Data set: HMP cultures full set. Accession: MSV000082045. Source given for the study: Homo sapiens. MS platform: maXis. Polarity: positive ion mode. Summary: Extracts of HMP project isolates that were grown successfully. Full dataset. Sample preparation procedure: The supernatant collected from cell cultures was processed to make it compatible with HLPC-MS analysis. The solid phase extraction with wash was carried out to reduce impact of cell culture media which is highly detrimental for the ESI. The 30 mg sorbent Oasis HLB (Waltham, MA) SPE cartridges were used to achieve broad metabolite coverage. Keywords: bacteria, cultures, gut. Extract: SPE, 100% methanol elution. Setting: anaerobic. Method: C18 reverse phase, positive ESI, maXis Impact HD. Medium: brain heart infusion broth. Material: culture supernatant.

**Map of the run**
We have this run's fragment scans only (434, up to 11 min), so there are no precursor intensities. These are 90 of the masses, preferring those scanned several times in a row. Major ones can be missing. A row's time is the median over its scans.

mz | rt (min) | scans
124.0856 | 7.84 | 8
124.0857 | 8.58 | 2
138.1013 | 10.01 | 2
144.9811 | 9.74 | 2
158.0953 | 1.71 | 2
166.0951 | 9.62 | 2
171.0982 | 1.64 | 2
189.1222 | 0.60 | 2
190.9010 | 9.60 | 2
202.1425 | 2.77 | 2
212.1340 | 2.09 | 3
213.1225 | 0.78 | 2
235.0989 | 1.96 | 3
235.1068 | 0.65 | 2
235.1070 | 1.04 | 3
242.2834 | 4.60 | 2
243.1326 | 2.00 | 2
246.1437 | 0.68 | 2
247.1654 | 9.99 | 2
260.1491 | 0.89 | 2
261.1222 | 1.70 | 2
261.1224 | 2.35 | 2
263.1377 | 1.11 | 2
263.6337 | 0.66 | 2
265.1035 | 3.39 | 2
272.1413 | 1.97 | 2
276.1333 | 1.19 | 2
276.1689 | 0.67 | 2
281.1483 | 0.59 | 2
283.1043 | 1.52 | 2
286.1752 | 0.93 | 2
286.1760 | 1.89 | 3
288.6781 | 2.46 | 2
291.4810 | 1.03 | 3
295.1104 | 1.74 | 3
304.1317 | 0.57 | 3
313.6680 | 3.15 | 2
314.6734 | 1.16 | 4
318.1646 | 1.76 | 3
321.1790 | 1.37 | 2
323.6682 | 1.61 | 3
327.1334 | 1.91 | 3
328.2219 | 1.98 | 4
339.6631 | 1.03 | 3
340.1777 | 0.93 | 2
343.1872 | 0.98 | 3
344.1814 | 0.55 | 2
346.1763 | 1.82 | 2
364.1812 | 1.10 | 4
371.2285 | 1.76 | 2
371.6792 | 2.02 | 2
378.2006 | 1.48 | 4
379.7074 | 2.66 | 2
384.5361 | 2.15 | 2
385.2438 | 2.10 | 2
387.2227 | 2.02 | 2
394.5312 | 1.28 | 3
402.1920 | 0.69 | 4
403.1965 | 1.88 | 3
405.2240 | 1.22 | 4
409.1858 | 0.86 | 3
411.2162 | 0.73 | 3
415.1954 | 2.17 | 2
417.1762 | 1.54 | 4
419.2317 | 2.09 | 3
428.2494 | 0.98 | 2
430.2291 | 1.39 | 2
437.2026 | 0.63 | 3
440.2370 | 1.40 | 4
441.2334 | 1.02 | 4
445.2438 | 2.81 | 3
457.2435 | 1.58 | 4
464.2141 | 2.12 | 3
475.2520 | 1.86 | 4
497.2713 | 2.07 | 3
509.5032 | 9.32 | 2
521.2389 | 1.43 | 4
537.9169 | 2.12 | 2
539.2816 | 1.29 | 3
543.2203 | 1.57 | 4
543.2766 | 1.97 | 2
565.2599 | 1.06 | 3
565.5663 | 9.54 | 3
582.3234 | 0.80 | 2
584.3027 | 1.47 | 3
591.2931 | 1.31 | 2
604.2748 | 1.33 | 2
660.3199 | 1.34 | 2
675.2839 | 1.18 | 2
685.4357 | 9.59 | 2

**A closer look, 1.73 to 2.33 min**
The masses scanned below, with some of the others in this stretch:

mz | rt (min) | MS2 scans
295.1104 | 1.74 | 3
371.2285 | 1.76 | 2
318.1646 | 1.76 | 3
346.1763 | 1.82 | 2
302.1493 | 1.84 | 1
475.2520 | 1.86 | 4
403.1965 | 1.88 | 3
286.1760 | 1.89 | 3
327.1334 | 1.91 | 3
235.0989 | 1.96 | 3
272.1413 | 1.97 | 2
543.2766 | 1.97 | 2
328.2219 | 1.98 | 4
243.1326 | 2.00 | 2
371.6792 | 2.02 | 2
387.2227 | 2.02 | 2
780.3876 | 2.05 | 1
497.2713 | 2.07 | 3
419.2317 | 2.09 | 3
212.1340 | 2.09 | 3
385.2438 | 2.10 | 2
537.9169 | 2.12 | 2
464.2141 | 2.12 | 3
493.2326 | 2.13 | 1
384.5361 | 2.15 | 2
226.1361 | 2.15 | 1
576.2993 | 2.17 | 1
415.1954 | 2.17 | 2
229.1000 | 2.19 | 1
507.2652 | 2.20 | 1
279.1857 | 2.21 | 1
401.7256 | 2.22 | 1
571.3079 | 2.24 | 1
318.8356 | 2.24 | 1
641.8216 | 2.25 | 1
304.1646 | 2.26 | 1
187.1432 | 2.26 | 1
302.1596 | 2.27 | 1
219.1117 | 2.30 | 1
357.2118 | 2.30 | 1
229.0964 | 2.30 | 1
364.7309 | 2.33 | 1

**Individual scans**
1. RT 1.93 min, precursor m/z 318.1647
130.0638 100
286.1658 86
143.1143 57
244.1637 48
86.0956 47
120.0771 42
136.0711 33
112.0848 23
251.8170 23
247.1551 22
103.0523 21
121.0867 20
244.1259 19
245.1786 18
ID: Ion formula probably C13H24N3O6+. A better scan would help confirm this.

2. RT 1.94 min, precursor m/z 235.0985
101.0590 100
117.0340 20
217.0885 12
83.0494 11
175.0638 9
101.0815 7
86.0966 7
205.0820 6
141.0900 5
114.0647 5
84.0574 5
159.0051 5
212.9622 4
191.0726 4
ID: Ion formula probably C10H19O4S+. A better scan would help confirm this.
Possible structures for C10H18O4S [M+H]+ (probability): 5-(4-carboxybutylsulfanyl)pentanoic acid, O=C(O)CCCCSCCCCC(=O)O: 11%; something else: 89%
Peaks: 83.0494 C5H7O+; 101.0590 C5H9O2+; 117.0340 C8H5O+; 141.0900 C8H13O2+ (C2H6O2S lost); 191.0726 C8H15O3S+ (C2H4O lost); 217.0885 C10H17O3S+ (H2O lost)

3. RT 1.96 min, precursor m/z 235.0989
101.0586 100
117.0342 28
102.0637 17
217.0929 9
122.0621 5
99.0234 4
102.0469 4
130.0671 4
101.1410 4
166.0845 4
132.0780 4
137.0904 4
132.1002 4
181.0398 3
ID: Ion C10H19O4S+, likely [M+H]+ of C10H18O4S; structure open. A better scan would help confirm this.
Peaks: 101.0586 C5H9O2+; 117.0342 C8H5O+

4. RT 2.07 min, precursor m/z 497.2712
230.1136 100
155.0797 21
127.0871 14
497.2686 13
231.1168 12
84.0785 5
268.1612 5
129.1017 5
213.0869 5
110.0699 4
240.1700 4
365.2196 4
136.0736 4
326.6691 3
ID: [M+H]+ of C22H36N6O7; a weak lead is CCC(C)C(NC(=O)C1CCCN1C(=O)CN)C(=O)N1CCCC1C(=O)NC(CC(N)=O)C(=O)O or something close to it. Likely class: Polypeptides.
Peaks: 110.0699 C5H8N3+; 127.0871 C6H11N2O+; 129.1017 C6H13N2O+; 155.0797 C5H9N5O+•; 230.1136 C9H16N3O4+; 240.1700 C12H22N3O2+; 268.1612 C8H22N5O5+; 497.2686 C22H37N6O7+ (precursor)

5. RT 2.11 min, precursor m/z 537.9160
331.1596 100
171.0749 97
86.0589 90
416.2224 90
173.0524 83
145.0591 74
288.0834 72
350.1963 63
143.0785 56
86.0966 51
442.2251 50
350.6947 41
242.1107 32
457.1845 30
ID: Small ions: 86.0966 C5H12N+, 86.0589 C4H8NO+. Often a marker: 86.0966 (leucine or isoleucine immonium); isomers are possible.

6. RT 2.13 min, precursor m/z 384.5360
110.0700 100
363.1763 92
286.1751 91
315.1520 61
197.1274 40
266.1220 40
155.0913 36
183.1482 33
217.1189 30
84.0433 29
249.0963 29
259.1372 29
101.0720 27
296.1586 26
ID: Not annotated.

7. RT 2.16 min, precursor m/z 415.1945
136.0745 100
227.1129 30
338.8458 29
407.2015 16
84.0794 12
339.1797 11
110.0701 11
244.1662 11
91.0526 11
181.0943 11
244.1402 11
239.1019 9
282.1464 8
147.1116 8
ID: Ion formula probably C21H27N4O5+. A better scan would help confirm this.
Peaks: 84.0794 C5H10N+; 110.0701 C5H8N3+; 136.0745 C8H10NO+; 147.1116 C6H15N2O2+; 227.1129 C9H15N4O3+; 239.1019 C11H15N2O4+; 339.1797 C19H23N4O2+ (C2H4O3 lost)

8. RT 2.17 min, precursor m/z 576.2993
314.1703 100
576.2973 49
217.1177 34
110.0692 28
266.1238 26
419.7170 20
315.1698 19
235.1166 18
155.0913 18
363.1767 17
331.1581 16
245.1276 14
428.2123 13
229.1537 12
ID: Ion formula probably C28H42N5O8+. A better scan would help confirm this.
Peaks: 155.0913 C6H11N4O+; 217.1177 C9H17N2O4+; 229.1537 C11H21N2O3+; 245.1276 C14H17N2O2+; 314.1703 C14H24N3O5+; 315.1698 C18H23N2O3+; 331.1581 C13H23N4O6+; 428.2123 C18H30N5O7+; 576.2973 C28H42N5O8+ (precursor)

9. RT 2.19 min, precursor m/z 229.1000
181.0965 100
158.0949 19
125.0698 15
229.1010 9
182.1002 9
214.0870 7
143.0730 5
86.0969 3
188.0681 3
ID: [M+H]+ of C10H16N2O2S; a weak lead is cyclo(methionylpropyl), CSCCC1NC(=O)C2CCCN2C1=O or something close to it. Likely class: Carboxylic acids and derivatives.
Peaks: 125.0698 C6H9N2O+; 181.0965 C9H13N2O2+ (CH4S lost); 229.1010 C10H17N2O2S+ (precursor)

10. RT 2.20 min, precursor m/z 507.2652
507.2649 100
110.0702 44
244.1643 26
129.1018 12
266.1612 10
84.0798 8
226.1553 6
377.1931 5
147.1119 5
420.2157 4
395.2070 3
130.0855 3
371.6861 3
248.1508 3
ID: Small ions: 147.1119 C6H15N2O2+, 84.0798 C5H10N+. Often a marker: 84.0798 (lysine or pipecolate immonium); isomers are possible.

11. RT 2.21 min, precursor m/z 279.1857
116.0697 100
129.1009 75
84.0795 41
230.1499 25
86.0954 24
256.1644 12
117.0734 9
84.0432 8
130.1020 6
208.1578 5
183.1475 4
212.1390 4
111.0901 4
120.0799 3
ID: Ion formula probably C19H23N2+. A better scan would help confirm this. Much of the strong signal is not assigned to this ion.

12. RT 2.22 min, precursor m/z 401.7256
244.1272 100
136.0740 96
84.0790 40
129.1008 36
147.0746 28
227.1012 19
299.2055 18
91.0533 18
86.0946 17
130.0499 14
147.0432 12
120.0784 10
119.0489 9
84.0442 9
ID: Small ions: 130.0499 C5H8NO3+, 84.0442 C4H6NO+.

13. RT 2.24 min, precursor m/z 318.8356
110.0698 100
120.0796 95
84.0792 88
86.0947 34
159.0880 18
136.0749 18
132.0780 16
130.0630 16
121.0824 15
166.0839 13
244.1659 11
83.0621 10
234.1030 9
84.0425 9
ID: Unknown.

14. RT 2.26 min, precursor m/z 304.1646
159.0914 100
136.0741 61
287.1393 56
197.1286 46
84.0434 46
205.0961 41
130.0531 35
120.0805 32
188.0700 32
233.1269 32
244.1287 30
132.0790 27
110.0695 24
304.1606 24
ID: Likely Val-trp, CC(C)C(N)C(=O)NC(Cc1c[nH]c2ccccc12)C(=O)O or a close isomer (C16H21N3O3, [M+H]+). Likely class: Carboxylic acids and derivatives.
Possible structures for C16H21N3O3 [M+H]+ (probability): Val-trp, CC(C)C(N)C(=O)NC(Cc1c[nH]c2ccccc12)C(=O)O: 18%; 2-(2-aminopentanoylamino)-3-(1H-indol-3-yl)propanoic acid, CCCC(N)C(=O)NC(Cc1c[nH]c2ccccc12)C(=O)O: 9%; tryptophylvaline, CC(C)C(NC(=O)C(N)Cc1c[nH]c2ccccc12)C(=O)O: 4%; something else: 69%
Peaks: 84.0434 C4H6NO+; 120.0805 C8H10N+; 130.0531 C8H6N2+•; 136.0741 C8H10NO+; 159.0914 C10H11N2+; 188.0700 C11H10NO2+; 197.1286 C10H17N2O2+; 205.0961 C11H13N2O2+ (C5H9NO lost); 233.1269 C13H17N2O2+ (C3H5NO lost); 287.1393 C16H19N2O3+ (NH3 lost)

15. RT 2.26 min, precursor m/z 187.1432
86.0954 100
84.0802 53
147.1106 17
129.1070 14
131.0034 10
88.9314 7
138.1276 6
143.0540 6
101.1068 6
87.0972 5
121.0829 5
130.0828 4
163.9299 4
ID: The ion is C9H19N2O2+. A better scan would help confirm this.
Peaks: 84.0802 C5H10N+; 86.0954 C5H12N+; 101.1068 C5H13N2+ (C4H6O2 lost)

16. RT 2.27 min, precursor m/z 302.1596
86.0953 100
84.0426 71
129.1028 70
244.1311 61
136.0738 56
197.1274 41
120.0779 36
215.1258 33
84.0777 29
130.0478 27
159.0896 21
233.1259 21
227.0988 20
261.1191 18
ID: Small ions: 129.1028 C6H13N2O+, 86.0953 C5H12N+. Often a marker: 86.0953 (leucine or isoleucine immonium); isomers are possible.

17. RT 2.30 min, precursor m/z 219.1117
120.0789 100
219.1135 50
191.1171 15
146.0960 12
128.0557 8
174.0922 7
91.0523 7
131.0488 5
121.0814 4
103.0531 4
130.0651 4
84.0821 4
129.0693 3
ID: The ion is C12H15N2O2+. A better scan would help confirm this. Much of the strong signal is not assigned to this ion.

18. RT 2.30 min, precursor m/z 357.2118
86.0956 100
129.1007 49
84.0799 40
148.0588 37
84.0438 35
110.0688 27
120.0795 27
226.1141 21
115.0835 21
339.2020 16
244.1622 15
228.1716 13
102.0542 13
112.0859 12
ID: Ion C16H29N4O5+, likely [M+H]+ of C16H28N4O5; structure open.
Peaks: 84.0438 C4H6NO+; 84.0799 C5H10N+; 86.0956 C5H12N+; 102.0542 C4H8NO2+; 112.0859 C5H10N3+; 120.0795 C8H10N+; 129.1007 C6H13N2O+; 339.2020 C16H27N4O4+ (H2O lost)

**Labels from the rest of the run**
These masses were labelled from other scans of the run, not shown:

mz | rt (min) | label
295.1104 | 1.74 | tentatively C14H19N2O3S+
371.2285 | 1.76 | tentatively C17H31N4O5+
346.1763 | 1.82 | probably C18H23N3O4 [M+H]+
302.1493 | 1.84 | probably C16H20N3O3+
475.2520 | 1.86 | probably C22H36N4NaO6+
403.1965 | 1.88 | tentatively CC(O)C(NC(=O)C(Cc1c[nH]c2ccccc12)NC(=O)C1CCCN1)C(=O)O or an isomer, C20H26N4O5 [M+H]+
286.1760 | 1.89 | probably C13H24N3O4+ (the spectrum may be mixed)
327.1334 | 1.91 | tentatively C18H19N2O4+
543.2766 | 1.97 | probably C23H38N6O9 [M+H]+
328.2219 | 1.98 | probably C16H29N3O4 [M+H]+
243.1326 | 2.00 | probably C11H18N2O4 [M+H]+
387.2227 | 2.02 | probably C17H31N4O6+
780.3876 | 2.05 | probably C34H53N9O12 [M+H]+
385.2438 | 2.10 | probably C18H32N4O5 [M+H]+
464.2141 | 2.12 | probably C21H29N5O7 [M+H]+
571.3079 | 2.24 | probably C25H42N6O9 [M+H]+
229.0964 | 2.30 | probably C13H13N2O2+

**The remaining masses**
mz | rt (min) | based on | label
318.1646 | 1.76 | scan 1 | tentatively C13H24N3O6+
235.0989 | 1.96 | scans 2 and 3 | probably C10H18O4S [M+H]+
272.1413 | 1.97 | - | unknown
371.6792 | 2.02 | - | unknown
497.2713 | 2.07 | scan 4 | tentatively CCC(C)C(NC(=O)C1CCCN1C(=O)CN)C(=O)N1CCCC1C(=O)NC(CC(N)=O)C(=O)O or an isomer, C22H36N6O7 [M+H]+
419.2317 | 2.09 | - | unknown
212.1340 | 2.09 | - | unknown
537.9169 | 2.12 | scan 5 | unknown
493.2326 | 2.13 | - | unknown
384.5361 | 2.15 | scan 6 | unknown
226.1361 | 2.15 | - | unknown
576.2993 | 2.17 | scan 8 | tentatively C28H42N5O8+
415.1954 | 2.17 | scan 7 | tentatively C21H27N4O5+
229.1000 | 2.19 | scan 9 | tentatively cyclo(methionylpropyl) or an isomer, C10H16N2O2S [M+H]+
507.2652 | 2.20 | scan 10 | unknown
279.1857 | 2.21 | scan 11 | tentatively C19H23N2+ (the spectrum may be mixed)
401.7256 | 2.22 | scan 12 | unknown
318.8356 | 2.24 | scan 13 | unknown
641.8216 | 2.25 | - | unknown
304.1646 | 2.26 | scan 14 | likely Val-trp or an isomer, C16H21N3O3 [M+H]+
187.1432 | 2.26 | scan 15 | probably C9H19N2O2+
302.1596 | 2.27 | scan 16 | unknown
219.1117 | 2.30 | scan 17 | probably C12H15N2O2+ (the spectrum may be mixed)
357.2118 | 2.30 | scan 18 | probably C16H28N4O5 [M+H]+
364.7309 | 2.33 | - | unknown